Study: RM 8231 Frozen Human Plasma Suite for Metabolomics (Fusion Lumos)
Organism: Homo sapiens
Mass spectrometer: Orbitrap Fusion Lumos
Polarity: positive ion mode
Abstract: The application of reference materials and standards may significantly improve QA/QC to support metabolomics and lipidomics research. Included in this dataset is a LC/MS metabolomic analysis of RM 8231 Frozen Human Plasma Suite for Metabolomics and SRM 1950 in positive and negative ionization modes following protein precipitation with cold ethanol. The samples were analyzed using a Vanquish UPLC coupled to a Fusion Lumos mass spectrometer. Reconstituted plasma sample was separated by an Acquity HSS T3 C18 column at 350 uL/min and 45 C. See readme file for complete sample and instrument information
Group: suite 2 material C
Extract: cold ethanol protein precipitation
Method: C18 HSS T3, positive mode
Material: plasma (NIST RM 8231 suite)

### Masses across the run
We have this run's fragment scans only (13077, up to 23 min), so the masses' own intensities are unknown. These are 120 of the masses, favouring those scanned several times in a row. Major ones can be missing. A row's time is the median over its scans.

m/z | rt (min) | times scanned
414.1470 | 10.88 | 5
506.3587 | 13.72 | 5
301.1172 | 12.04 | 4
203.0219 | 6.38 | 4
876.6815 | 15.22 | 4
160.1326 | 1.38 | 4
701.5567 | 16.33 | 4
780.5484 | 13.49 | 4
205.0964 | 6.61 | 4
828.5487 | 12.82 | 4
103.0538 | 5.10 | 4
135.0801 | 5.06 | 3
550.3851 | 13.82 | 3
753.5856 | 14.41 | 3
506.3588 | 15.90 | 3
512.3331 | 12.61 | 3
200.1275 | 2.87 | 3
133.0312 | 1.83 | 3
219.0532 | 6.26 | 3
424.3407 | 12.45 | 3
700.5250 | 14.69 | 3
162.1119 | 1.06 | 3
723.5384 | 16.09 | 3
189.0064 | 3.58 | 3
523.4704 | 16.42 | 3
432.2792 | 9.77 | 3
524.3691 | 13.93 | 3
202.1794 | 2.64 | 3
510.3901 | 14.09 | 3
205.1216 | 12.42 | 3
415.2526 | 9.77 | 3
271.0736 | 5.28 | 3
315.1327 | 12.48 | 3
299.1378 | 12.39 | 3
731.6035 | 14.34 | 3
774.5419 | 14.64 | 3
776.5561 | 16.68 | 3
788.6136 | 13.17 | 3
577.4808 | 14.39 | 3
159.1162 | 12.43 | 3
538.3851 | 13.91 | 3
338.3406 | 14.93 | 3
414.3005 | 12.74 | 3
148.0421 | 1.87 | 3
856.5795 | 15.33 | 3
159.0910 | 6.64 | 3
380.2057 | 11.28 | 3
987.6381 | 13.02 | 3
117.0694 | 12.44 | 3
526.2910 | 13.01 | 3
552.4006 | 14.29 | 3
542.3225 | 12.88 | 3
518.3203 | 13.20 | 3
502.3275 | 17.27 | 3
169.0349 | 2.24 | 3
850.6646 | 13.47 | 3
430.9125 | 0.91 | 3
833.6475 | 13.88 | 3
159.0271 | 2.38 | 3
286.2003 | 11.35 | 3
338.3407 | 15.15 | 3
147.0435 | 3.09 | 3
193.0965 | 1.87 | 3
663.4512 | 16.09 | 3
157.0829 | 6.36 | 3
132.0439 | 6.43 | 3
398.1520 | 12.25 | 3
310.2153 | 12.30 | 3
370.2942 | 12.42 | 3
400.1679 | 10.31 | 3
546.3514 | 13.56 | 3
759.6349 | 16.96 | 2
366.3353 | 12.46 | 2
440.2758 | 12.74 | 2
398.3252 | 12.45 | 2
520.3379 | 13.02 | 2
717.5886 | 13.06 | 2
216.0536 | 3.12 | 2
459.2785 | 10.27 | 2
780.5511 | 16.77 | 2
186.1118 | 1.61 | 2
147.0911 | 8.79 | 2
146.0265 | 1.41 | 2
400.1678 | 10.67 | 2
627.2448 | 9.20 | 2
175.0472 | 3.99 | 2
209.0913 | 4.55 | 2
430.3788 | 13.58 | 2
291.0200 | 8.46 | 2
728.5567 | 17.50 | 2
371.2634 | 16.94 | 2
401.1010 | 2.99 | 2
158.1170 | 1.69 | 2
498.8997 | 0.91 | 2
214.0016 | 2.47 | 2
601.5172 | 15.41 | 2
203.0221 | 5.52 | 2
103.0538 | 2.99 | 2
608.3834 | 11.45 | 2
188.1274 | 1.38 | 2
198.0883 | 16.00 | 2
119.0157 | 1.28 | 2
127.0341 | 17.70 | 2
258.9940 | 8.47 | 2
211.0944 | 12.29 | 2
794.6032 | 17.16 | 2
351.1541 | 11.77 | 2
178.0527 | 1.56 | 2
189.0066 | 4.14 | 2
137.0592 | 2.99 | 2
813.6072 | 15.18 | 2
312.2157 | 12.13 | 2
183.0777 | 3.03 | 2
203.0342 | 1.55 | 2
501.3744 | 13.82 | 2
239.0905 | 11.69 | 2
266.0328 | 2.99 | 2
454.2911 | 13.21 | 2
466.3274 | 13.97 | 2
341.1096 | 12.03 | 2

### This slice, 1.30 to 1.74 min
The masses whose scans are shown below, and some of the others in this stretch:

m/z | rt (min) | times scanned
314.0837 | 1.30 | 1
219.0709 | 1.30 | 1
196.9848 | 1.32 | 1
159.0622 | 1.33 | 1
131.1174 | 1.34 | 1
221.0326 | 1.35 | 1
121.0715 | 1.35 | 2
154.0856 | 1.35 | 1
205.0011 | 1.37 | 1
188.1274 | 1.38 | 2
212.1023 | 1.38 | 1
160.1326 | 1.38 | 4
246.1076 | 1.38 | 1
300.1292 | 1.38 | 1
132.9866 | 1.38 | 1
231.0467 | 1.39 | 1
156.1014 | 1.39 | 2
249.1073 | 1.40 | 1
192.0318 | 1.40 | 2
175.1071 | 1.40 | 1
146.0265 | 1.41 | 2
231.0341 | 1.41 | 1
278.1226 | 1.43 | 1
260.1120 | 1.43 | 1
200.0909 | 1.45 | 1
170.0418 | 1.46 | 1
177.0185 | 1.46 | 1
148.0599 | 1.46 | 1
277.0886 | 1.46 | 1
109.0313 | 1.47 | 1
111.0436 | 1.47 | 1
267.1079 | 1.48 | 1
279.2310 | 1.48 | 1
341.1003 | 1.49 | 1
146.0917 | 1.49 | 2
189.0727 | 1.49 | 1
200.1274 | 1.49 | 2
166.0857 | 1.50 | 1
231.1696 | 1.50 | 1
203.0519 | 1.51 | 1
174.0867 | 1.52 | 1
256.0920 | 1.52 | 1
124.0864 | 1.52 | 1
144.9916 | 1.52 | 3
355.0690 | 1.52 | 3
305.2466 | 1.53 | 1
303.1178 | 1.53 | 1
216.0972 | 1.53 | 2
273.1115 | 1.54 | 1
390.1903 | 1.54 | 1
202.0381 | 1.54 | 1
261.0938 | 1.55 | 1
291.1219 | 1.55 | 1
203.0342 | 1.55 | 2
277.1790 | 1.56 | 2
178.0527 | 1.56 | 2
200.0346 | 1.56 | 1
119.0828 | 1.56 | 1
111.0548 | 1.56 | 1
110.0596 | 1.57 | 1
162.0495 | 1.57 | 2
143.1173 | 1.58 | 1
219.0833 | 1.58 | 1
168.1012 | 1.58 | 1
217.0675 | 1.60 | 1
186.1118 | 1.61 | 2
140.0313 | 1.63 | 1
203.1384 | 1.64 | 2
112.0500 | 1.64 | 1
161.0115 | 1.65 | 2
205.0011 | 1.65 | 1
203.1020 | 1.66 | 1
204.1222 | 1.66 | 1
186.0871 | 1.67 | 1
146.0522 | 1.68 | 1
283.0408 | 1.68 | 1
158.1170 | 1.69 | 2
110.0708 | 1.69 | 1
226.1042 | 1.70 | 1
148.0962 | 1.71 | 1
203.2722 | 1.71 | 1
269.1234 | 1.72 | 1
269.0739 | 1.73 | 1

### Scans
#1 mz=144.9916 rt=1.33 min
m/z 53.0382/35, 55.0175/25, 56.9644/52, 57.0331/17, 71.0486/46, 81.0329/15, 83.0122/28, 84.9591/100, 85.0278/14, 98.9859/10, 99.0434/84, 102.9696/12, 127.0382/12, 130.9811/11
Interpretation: Small ions: 83.0122 C4H3O2+.

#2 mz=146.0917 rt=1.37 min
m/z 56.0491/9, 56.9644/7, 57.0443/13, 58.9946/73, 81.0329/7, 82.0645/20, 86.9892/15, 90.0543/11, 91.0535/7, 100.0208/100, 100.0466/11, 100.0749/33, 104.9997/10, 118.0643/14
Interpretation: Likely formula C5H11N3O2 ([M+H]+, ion C5H12N3O2+). Much of the strong signal is not assigned to this ion.

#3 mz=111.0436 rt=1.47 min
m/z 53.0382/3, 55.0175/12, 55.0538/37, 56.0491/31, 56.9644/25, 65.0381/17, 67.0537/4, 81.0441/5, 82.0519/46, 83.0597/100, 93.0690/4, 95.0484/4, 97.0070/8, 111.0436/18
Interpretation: Ion formula probably C6H7O2+. Much of the strong signal is not assigned to this ion.

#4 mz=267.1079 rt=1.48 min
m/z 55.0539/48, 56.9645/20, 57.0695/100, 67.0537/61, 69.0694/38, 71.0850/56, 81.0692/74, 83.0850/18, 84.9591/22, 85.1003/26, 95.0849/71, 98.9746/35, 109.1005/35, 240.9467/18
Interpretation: Tentatively O=C1CCC(C(=O)NC(Cc2cnc[nH]2)C(=O)O)N1 or a related isomer (C11H14N4O4, [M+H]+). Estimated probability 0.51. Likely class: Carboxylic acids and derivatives. A better scan would help confirm this.
Ranked candidates for C11H14N4O4 [M+H]+:
- O=C1CCC(C(=O)NC(Cc2cnc[nH]2)C(=O)O)N1, p=38%
- not listed, p=62%
Peaks:
- 55.0539 C4H7+
- 57.0695 C4H9+
- 67.0537 C5H7+
- 69.0694 C5H9+
- 71.0850 C5H11+
- 81.0692 C6H9+
- 83.0850 C6H11+
- 95.0849 C7H11+
- 109.1005 C8H13+

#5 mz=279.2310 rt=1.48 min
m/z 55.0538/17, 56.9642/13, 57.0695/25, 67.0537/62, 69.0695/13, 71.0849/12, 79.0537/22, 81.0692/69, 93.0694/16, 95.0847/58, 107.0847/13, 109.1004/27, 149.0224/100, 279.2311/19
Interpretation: Composition C18H31O2+; not identified further. Estimated probability 1.00. Likely class: Fatty Acyls.
Peaks:
- 55.0538 C4H7+
- 57.0695 C4H9+
- 67.0537 C5H7+
- 69.0695 C5H9+
- 71.0849 C5H11+
- 79.0537 C6H7+
- 81.0692 C6H9+
- 93.0694 C7H9+
- 95.0847 C7H11+
- 107.0847 C8H11+
- 109.1004 C8H13+
- 279.2311 precursor

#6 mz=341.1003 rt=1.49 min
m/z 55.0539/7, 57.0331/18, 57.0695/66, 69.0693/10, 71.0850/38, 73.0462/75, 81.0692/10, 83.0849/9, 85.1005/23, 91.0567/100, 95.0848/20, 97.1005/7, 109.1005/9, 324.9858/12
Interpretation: Small ions: 109.1005 C8H13+, 97.1005 C7H13+, 95.0848 C7H11+, 85.1005 C6H13+, 83.0849 C6H11+, 81.0692 C6H9+, 71.0850 C5H11+, 69.0693 C5H9+, 57.0695 C4H9+, 57.0331 C3H5O+, 55.0539 C4H7+.

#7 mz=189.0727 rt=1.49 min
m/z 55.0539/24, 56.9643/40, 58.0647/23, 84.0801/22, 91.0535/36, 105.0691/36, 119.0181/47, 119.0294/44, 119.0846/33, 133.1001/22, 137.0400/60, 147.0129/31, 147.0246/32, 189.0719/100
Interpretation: Neutral losses: C3H6 to 147.0246. Small ions: 105.0691 C8H9+, 91.0535 C7H7+, 84.0801 C5H10N+, 58.0647 C3H8N+. Possible markers: 91.0535 (benzyl or tropylium), 84.0801 (lysine or pipecolate immonium).

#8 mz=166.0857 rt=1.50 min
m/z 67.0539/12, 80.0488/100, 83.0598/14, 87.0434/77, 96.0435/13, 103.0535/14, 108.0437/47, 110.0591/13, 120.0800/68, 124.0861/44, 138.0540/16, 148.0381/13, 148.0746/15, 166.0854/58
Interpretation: Composition C9H12NO2+; not identified further. Estimated probability 1.00.
Peaks:
- 67.0539 C5H7+
- 80.0488 C5H6N+
- 87.0434 C4H7O2+
- 96.0435 C5H6NO+
- 103.0535 C8H7+
- 108.0437 C6H6NO+
- 110.0591 C6H8NO+
- 120.0800 C8H10N+
- 138.0540 C7H8NO2+
- 148.0746 C9H10NO+
- 166.0854 precursor

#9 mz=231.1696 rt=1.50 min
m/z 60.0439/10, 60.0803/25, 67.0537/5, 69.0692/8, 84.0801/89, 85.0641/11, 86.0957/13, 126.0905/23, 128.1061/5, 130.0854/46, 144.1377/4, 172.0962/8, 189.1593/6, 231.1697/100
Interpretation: Likely (5-acetamido-5-carboxypentyl)-trimethylazanium, CC(=O)NC(CCCC[N+](C)(C)C)C(=O)O (C11H23N2O3, [M]+). Estimated probability 0.74. Likely class: Carboxylic acids and derivatives.
Ranked candidates for C11H23N2O3 [M]+:
- (5-acetamido-5-carboxypentyl)-trimethylazanium, CC(=O)NC(CCCC[N+](C)(C)C)C(=O)O, p=74%
- not listed, p=26%
Peaks:
- 60.0439 C2H6NO+
- 60.0803 C3H10N+ protonated trimethylamine
- 67.0537 C5H7+
- 69.0692 C5H9+
- 84.0801 C5H10N+
- 85.0641 C5H9O+
- 86.0957 C5H12N+
- 126.0905 C7H12NO+
- 128.1061 C7H14NO+
- 130.0854 C6H12NO2+
- 144.1377 C8H18NO+
- 172.0962 C8H14NO3+ (piece *CCCCC(NC(C)=O)C(=O)O)
- 189.1593 C9H21N2O2+
- 231.1697 precursor

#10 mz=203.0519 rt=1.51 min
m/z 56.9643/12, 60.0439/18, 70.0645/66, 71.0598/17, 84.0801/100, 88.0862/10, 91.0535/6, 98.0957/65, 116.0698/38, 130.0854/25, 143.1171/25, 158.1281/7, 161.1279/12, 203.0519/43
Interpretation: Small ions: 91.0535 C7H7+, 71.0598 C3H7N2+, 60.0439 C2H6NO+.

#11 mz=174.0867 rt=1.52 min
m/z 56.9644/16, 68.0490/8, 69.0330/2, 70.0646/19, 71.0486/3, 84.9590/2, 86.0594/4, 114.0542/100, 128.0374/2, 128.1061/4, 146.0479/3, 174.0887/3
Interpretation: Ion formula probably C6H12N3O3+. Estimated probability 0.57.
Ranked candidates for C6H11N3O3 [M+H]+:
- 2-oxoarginine, N=C(N)NCCCC(=O)C(=O)O, p=33%
- not listed, p=67%
Peaks:
- 68.0490 C4H6N+
- 70.0646 C4H8N+
- 114.0542 C5H8NO2+

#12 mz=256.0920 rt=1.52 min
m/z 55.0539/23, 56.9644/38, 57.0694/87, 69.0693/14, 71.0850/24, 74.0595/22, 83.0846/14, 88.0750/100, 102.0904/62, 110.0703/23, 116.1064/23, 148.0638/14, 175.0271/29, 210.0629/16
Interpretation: Ion formula probably C10H14N3O5+. This spectrum alone may not be enough to confirm it. Estimated probability 0.82.
Peaks:
- 55.0539 C4H7+
- 57.0694 C4H9+
- 69.0693 C5H9+
- 71.0850 C5H11+
- 74.0595 C3H8NO+
- 83.0846 C6H11+
- 88.0750 C4H10NO+
- 110.0703 C5H8N3+
- 210.0629 C9H10N2O4+•

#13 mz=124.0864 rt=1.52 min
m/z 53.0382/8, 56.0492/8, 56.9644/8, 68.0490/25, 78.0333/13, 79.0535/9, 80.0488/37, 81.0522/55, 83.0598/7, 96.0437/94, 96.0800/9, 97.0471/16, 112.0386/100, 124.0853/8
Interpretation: Ion formula probably C6H10N3+. This spectrum alone may not be enough to confirm it.

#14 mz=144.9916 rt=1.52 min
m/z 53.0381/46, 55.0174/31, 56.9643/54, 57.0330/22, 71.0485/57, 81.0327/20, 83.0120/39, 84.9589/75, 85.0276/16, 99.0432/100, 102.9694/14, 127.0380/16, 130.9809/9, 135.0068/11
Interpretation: Small ions: 83.0120 C4H3O2+.

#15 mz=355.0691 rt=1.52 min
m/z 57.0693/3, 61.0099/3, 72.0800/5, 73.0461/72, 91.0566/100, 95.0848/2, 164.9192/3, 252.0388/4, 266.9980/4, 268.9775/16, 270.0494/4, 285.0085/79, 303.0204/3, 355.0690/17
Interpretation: Reads as siloxane background ion. Estimated probability 0.95.

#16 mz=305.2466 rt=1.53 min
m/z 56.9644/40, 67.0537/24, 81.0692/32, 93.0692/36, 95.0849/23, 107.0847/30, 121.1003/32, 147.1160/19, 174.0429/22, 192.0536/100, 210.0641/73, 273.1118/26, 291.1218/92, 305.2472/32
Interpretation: Composition C20H33O2+; not identified further. Much of the strong signal is not assigned to this ion.

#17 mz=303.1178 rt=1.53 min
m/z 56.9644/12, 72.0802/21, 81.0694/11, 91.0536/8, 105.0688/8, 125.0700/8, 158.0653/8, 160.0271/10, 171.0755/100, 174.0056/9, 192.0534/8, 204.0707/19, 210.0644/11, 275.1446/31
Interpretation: Ion formula probably C12H19N2O7+. Estimated probability 0.59.
Ranked candidates for C12H18N2O7 [M+H]+:
- O=c1[nH]c(=O)n(C2OC(CO)C(O)C2O)cc1CCCO, p=18%
- not listed, p=82%
Peaks:
- 72.0802 C4H10N+
- 81.0694 C6H9+
- 91.0536 C7H7+
- 105.0688 C8H9+
- 125.0700 C6H9N2O+
- 171.0755 C7H11N2O3+

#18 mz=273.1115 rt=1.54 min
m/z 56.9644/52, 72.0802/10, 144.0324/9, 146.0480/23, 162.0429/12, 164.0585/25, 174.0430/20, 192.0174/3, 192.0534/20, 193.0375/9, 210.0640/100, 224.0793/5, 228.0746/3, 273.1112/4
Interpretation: Probably not a sample metabolite as such: calcium adduct ion, CaC10H21N2O4+. Estimated probability 0.63.

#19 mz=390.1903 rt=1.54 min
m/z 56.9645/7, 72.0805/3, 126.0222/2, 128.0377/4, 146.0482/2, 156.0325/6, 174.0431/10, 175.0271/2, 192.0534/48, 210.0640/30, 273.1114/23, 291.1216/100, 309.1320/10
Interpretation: Ion formula probably C21H28NO6+. A better scan would help confirm this.

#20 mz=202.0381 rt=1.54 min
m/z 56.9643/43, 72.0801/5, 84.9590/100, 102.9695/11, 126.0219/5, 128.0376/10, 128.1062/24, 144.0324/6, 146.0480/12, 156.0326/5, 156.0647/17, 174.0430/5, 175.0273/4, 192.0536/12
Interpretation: Probably not a sample metabolite as such: calcium adduct ion, CaC6H12NO4+. Estimated probability 0.76.

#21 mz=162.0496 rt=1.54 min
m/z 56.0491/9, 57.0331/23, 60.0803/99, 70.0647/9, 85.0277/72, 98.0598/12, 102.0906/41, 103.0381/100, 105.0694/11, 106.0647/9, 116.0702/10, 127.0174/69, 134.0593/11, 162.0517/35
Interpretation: Small ions: 103.0381 C4H7O3+, 85.0277 C4H5O2+. Possible markers: 85.0277 (the acylcarnitine marker).

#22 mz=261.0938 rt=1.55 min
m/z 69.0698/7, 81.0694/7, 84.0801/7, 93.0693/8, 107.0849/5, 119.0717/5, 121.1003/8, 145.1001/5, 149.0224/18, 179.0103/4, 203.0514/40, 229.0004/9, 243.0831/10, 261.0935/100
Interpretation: Neutral losses: H2O to 243.0831. Small ions: 145.1001 C11H13+, 121.1003 C9H13+, 107.0849 C8H11+, 93.0693 C7H9+, 84.0801 C5H10N+, 81.0694 C6H9+, 69.0698 C5H9+. Possible markers: 84.0801 (lysine or pipecolate immonium).

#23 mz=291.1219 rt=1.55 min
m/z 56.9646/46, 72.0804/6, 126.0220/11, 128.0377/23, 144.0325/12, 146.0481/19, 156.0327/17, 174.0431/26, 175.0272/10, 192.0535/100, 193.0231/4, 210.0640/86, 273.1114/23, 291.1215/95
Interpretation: Probably not a sample metabolite as such: calcium adduct ion, CaC10H23N2O5+. Estimated probability 0.72.

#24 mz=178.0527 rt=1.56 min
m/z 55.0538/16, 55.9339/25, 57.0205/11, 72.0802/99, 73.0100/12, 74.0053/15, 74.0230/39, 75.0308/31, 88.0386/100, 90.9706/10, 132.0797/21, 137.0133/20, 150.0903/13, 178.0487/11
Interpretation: [M+H]+ of C6H11NO3S; best candidate, uncertain: 2-amino-3-prop-2-enylsulfinylpropanoic acid, C=CC[S+]([O-])CC(N)C(=O)O. Estimated probability 0.54. Likely class: Carboxylic acids and derivatives.
Ranked candidates for C6H11NO3S [M+H]+:
- 2-amino-3-prop-2-enylsulfinylpropanoic acid, C=CC[S+]([O-])CC(N)C(=O)O, p=54%
- not listed, p=46%
Peaks:
- 55.0538 C4H7+
- 72.0802 C4H10N+
- 73.0100 C3H5S+
- 74.0053 C2H4NS+
- 74.0230 C2H4NO2+
- 88.0386 C3H6NO2+

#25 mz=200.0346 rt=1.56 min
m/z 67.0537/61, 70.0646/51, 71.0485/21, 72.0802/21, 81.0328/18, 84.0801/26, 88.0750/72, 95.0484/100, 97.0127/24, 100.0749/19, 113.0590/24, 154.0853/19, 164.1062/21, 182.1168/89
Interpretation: Appears at about the same time as scan 24, and together they fit one molecule, C6H11NO3S, as [M+H]+ there and [M+Na]+ here. [M+Na]+ of C6H11NO3S; best candidate, uncertain: 2-amino-3-prop-2-enylsulfinylpropanoic acid, C=CC[S+]([O-])CC(N)C(=O)O. Estimated probability 0.51. Likely class: Carboxylic acids and derivatives. Another ion of the same compound would help confirm this.
Peaks:
- 67.0537 C5H7+
- 70.0646 C4H8N+
- 71.0485 C4H7O+
- 72.0802 C4H10N+
- 81.0328 C5H5O+
- 84.0801 C5H10N+
- 88.0750 C4H10NO+
- 95.0484 C6H7O+
- 100.0749 C5H10NO+
- 113.0590 C6H9O2+

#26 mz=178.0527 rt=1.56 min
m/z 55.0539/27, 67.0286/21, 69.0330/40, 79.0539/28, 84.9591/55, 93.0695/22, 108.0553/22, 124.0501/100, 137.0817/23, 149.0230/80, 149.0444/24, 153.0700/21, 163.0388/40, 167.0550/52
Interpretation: Composition C6H12NO3S+; not identified further. A better scan would help confirm this. Much of the strong signal is not assigned to this ion.

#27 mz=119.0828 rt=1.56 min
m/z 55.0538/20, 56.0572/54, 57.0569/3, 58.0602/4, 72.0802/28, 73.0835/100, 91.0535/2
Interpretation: Small ions: 72.0802 C4H10N+, 55.0538 C4H7+.

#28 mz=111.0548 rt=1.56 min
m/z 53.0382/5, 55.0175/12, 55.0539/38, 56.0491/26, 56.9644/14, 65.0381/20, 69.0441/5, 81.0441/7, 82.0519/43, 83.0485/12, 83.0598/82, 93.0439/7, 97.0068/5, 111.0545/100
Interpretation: [M+H]+ of C5H6N2O; best candidate, uncertain: Imidazole-4-acetaldehyde, O=CCc1c[nH]cn1. Estimated probability 0.69. Likely class: Azoles.
Ranked candidates for C5H6N2O [M+H]+:
- Imidazole-4-acetaldehyde, O=CCc1c[nH]cn1, p=69%
- 1,2-dihydropyrazine-2-carbaldehyde, O=CC1C=NC=CN1, p=4%
- not listed, p=27%
Peaks:
- 53.0382 C4H5+
- 55.0175 C3H3O+
- 55.0539 C4H7+
- 56.0491 C3H6N+
- 69.0441 C3H5N2+
- 81.0441 C4H5N2+
- 83.0598 C4H7N2+
- 93.0439 C5H5N2+
- 111.0545 precursor

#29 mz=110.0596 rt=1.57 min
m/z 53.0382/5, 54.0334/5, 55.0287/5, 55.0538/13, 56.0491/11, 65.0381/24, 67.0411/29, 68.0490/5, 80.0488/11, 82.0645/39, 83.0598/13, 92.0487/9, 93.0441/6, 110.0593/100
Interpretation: Composition C6H8NO+; not identified further. May be an in-source fragment. Estimated probability 1.00.
Peaks:
- 53.0382 C4H5+
- 54.0334 C3H4N+
- 55.0538 C4H7+
- 56.0491 C3H6N+
- 65.0381 C5H5+
- 68.0490 C4H6N+
- 80.0488 C5H6N+
- 82.0645 C5H8N+
- 92.0487 C6H6N+
- 110.0593 precursor

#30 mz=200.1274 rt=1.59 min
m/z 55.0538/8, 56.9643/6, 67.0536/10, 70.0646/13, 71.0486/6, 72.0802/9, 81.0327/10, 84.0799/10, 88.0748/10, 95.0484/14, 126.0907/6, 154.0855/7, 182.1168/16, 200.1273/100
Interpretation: Composition C10H18NO3+; not identified further. Estimated probability 1.00.
Peaks:
- 55.0538 C4H7+
- 67.0536 C5H7+
- 70.0646 C4H8N+
- 71.0486 C4H7O+
- 72.0802 C4H10N+
- 81.0327 C5H5O+
- 84.0799 C5H10N+
- 88.0748 C4H10NO+
- 95.0484 C6H7O+
- 126.0907 C7H12NO+
- 154.0855 C8H12NO2+
- 182.1168 C10H16NO2+
- 200.1273 precursor

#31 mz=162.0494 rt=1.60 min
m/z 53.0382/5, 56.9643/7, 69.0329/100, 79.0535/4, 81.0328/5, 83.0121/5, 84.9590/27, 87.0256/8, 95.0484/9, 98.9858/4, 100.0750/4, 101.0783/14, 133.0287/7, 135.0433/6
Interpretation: No annotation.

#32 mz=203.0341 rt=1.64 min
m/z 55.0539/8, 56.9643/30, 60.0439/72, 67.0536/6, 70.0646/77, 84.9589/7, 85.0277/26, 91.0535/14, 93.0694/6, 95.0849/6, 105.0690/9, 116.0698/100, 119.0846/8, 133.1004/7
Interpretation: Small ions: 70.0646 C4H8N+, 60.0439 C2H6NO+. Possible markers: 70.0646 (proline immonium).

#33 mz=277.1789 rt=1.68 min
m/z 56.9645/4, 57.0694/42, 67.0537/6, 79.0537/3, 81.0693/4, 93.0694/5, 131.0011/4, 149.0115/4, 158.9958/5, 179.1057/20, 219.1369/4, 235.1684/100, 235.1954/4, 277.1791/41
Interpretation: Likely formula C17H24O3 ([M+H]+, ion C17H25O3+). Estimated probability 0.78.
Ranked candidates for C17H24O3 [M+H]+:
- (2,6-ditert-butyl-4-formylphenyl) acetate, CC(=O)Oc1c(C(C)(C)C)cc(C=O)cc1C(C)(C)C, p=28%
- (2,4-ditert-butyl-6-formylphenyl) acetate, CC(=O)Oc1c(C=O)cc(C(C)(C)C)cc1C(C)(C)C, p=5%
- (3,6-ditert-butyl-2-formylphenyl) acetate, CC(=O)Oc1c(C(C)(C)C)ccc(C(C)(C)C)c1C=O, p=3%
- CC(=O)OC=C1C=C(C(C)(C)C)C(=O)C(C(C)(C)C)=C1, p=3%
- not listed, p=61%
Peaks:
- 57.0694 C4H9+
- 67.0537 C5H7+
- 81.0693 C6H9+
- 93.0694 C7H9+
- 179.1057 C11H15O2+
- 219.1369 C14H19O2+
- 235.1684 C15H23O2+
- 277.1791 precursor

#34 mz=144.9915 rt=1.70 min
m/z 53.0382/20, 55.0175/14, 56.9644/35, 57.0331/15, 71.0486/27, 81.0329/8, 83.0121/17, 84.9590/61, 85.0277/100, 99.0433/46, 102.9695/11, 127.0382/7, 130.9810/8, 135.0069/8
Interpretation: Small ions: 83.0121 C4H3O2+.

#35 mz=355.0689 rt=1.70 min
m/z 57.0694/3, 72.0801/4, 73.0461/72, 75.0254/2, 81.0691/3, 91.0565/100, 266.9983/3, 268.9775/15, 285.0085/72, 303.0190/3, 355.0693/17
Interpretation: Reads as siloxane background ion. Estimated probability 0.95.

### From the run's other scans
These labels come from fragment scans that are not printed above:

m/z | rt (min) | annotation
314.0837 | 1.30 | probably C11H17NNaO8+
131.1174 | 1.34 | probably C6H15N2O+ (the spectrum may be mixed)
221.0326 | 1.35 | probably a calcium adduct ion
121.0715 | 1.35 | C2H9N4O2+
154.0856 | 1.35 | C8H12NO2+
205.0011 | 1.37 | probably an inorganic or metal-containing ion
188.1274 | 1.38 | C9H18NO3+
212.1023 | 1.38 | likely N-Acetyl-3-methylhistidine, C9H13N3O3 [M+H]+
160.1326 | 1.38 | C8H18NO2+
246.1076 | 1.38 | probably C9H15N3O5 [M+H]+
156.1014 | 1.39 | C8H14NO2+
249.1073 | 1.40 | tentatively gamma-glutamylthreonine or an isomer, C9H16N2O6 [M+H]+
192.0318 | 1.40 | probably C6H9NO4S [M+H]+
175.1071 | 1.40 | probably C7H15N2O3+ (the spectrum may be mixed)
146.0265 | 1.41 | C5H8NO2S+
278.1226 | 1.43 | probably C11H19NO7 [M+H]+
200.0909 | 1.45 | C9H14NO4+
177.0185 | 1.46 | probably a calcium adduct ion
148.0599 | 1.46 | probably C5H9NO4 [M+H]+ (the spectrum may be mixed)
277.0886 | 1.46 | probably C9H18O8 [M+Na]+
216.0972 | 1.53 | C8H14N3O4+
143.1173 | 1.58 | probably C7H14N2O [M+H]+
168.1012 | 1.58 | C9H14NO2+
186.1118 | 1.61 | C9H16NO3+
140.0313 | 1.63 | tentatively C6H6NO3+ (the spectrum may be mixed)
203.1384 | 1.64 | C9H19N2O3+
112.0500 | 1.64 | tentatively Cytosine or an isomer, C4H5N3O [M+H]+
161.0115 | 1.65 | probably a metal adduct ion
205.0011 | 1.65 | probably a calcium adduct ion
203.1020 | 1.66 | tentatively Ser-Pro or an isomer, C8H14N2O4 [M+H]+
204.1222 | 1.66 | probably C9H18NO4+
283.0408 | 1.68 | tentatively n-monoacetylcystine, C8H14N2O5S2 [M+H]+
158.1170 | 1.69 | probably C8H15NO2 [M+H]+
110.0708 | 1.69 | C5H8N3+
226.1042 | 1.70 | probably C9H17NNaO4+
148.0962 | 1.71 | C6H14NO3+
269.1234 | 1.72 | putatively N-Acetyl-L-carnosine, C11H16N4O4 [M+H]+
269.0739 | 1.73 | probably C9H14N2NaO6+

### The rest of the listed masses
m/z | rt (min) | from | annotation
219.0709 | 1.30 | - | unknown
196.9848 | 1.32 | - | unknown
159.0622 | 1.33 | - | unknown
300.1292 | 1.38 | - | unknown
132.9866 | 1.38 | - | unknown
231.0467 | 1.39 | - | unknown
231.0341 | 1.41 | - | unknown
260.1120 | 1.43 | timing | probably [M+H-H2O]+ of the molecule that gives 278.1226 (C11H19NO7)
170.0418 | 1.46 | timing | probably [M+Na]+ of the molecule that gives 148.0599 (C5H9NO4)
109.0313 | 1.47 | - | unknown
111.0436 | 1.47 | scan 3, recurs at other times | tentatively C6H7O2+ (the spectrum may be mixed) (perhaps background, or a peak's tail)
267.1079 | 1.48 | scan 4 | tentatively O=C1CCC(C(=O)NC(Cc2cnc[nH]2)C(=O)O)N1 or an isomer, C11H14N4O4 [M+H]+
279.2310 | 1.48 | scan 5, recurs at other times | C18H31O2+ (perhaps background, or a peak's tail)
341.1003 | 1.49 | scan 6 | unknown
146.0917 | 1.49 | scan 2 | probably C5H11N3O2 [M+H]+ (the spectrum may be mixed)
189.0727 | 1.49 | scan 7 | unknown
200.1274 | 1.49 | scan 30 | C10H18NO3+
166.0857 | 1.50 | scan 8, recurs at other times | C9H12NO2+ (perhaps background, or a peak's tail)
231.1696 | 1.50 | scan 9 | likely (5-acetamido-5-carboxypentyl)-trimethylazanium, C11H23N2O3 [M]+
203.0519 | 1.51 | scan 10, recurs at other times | unknown (perhaps background, or a peak's tail)
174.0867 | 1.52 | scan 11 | tentatively C6H12N3O3+
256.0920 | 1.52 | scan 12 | tentatively C10H14N3O5+
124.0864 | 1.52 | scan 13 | tentatively C6H10N3+
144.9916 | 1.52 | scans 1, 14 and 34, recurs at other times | unknown (perhaps background, or a peak's tail)
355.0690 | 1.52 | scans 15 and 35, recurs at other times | probably a siloxane background ion (perhaps background, or a peak's tail)
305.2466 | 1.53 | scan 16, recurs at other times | probably C20H33O2+ (the spectrum may be mixed) (perhaps background, or a peak's tail)
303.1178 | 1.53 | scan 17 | tentatively C12H19N2O7+
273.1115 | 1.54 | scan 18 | probably a calcium adduct ion
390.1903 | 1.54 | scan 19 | tentatively C21H28NO6+
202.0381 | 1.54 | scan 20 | probably a calcium adduct ion
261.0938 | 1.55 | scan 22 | unknown
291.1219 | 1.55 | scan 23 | probably a calcium adduct ion
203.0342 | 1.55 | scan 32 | unknown
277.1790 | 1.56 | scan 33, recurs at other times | probably C17H24O3 [M+H]+ (perhaps background, or a peak's tail)
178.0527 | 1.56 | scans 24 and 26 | tentatively 2-amino-3-prop-2-enylsulfinylpropanoic acid, C6H11NO3S [M+H]+
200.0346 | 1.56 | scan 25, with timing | probably [M+Na]+ of the molecule that gives 178.0527 (tentatively 2-amino-3-prop-2-enylsulfinylpropanoic acid)
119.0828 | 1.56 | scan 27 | unknown
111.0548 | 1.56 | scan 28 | tentatively Imidazole-4-acetaldehyde, C5H6N2O [M+H]+
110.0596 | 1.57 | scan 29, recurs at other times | C6H8NO+ (perhaps background, or a peak's tail)
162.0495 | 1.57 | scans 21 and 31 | unknown
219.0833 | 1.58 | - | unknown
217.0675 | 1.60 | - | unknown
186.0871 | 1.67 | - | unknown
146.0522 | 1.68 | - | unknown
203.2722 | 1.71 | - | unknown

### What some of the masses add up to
- At 1.43 min, 2 masses probably come from one molecule, C11H19NO7: 278.1226 [M+H]+ and 260.1120 [M+H-H2O]+.
- At 1.46 min, 2 masses probably come from one molecule, C5H9NO4: 148.0599 [M+H]+ and 170.0418 [M+Na]+.
- At 1.56 min, 2 masses probably come from one molecule, tentatively 2-amino-3-prop-2-enylsulfinylpropanoic acid (C6H11NO3S): 178.0527 [M+H]+ and 200.0346 [M+Na]+.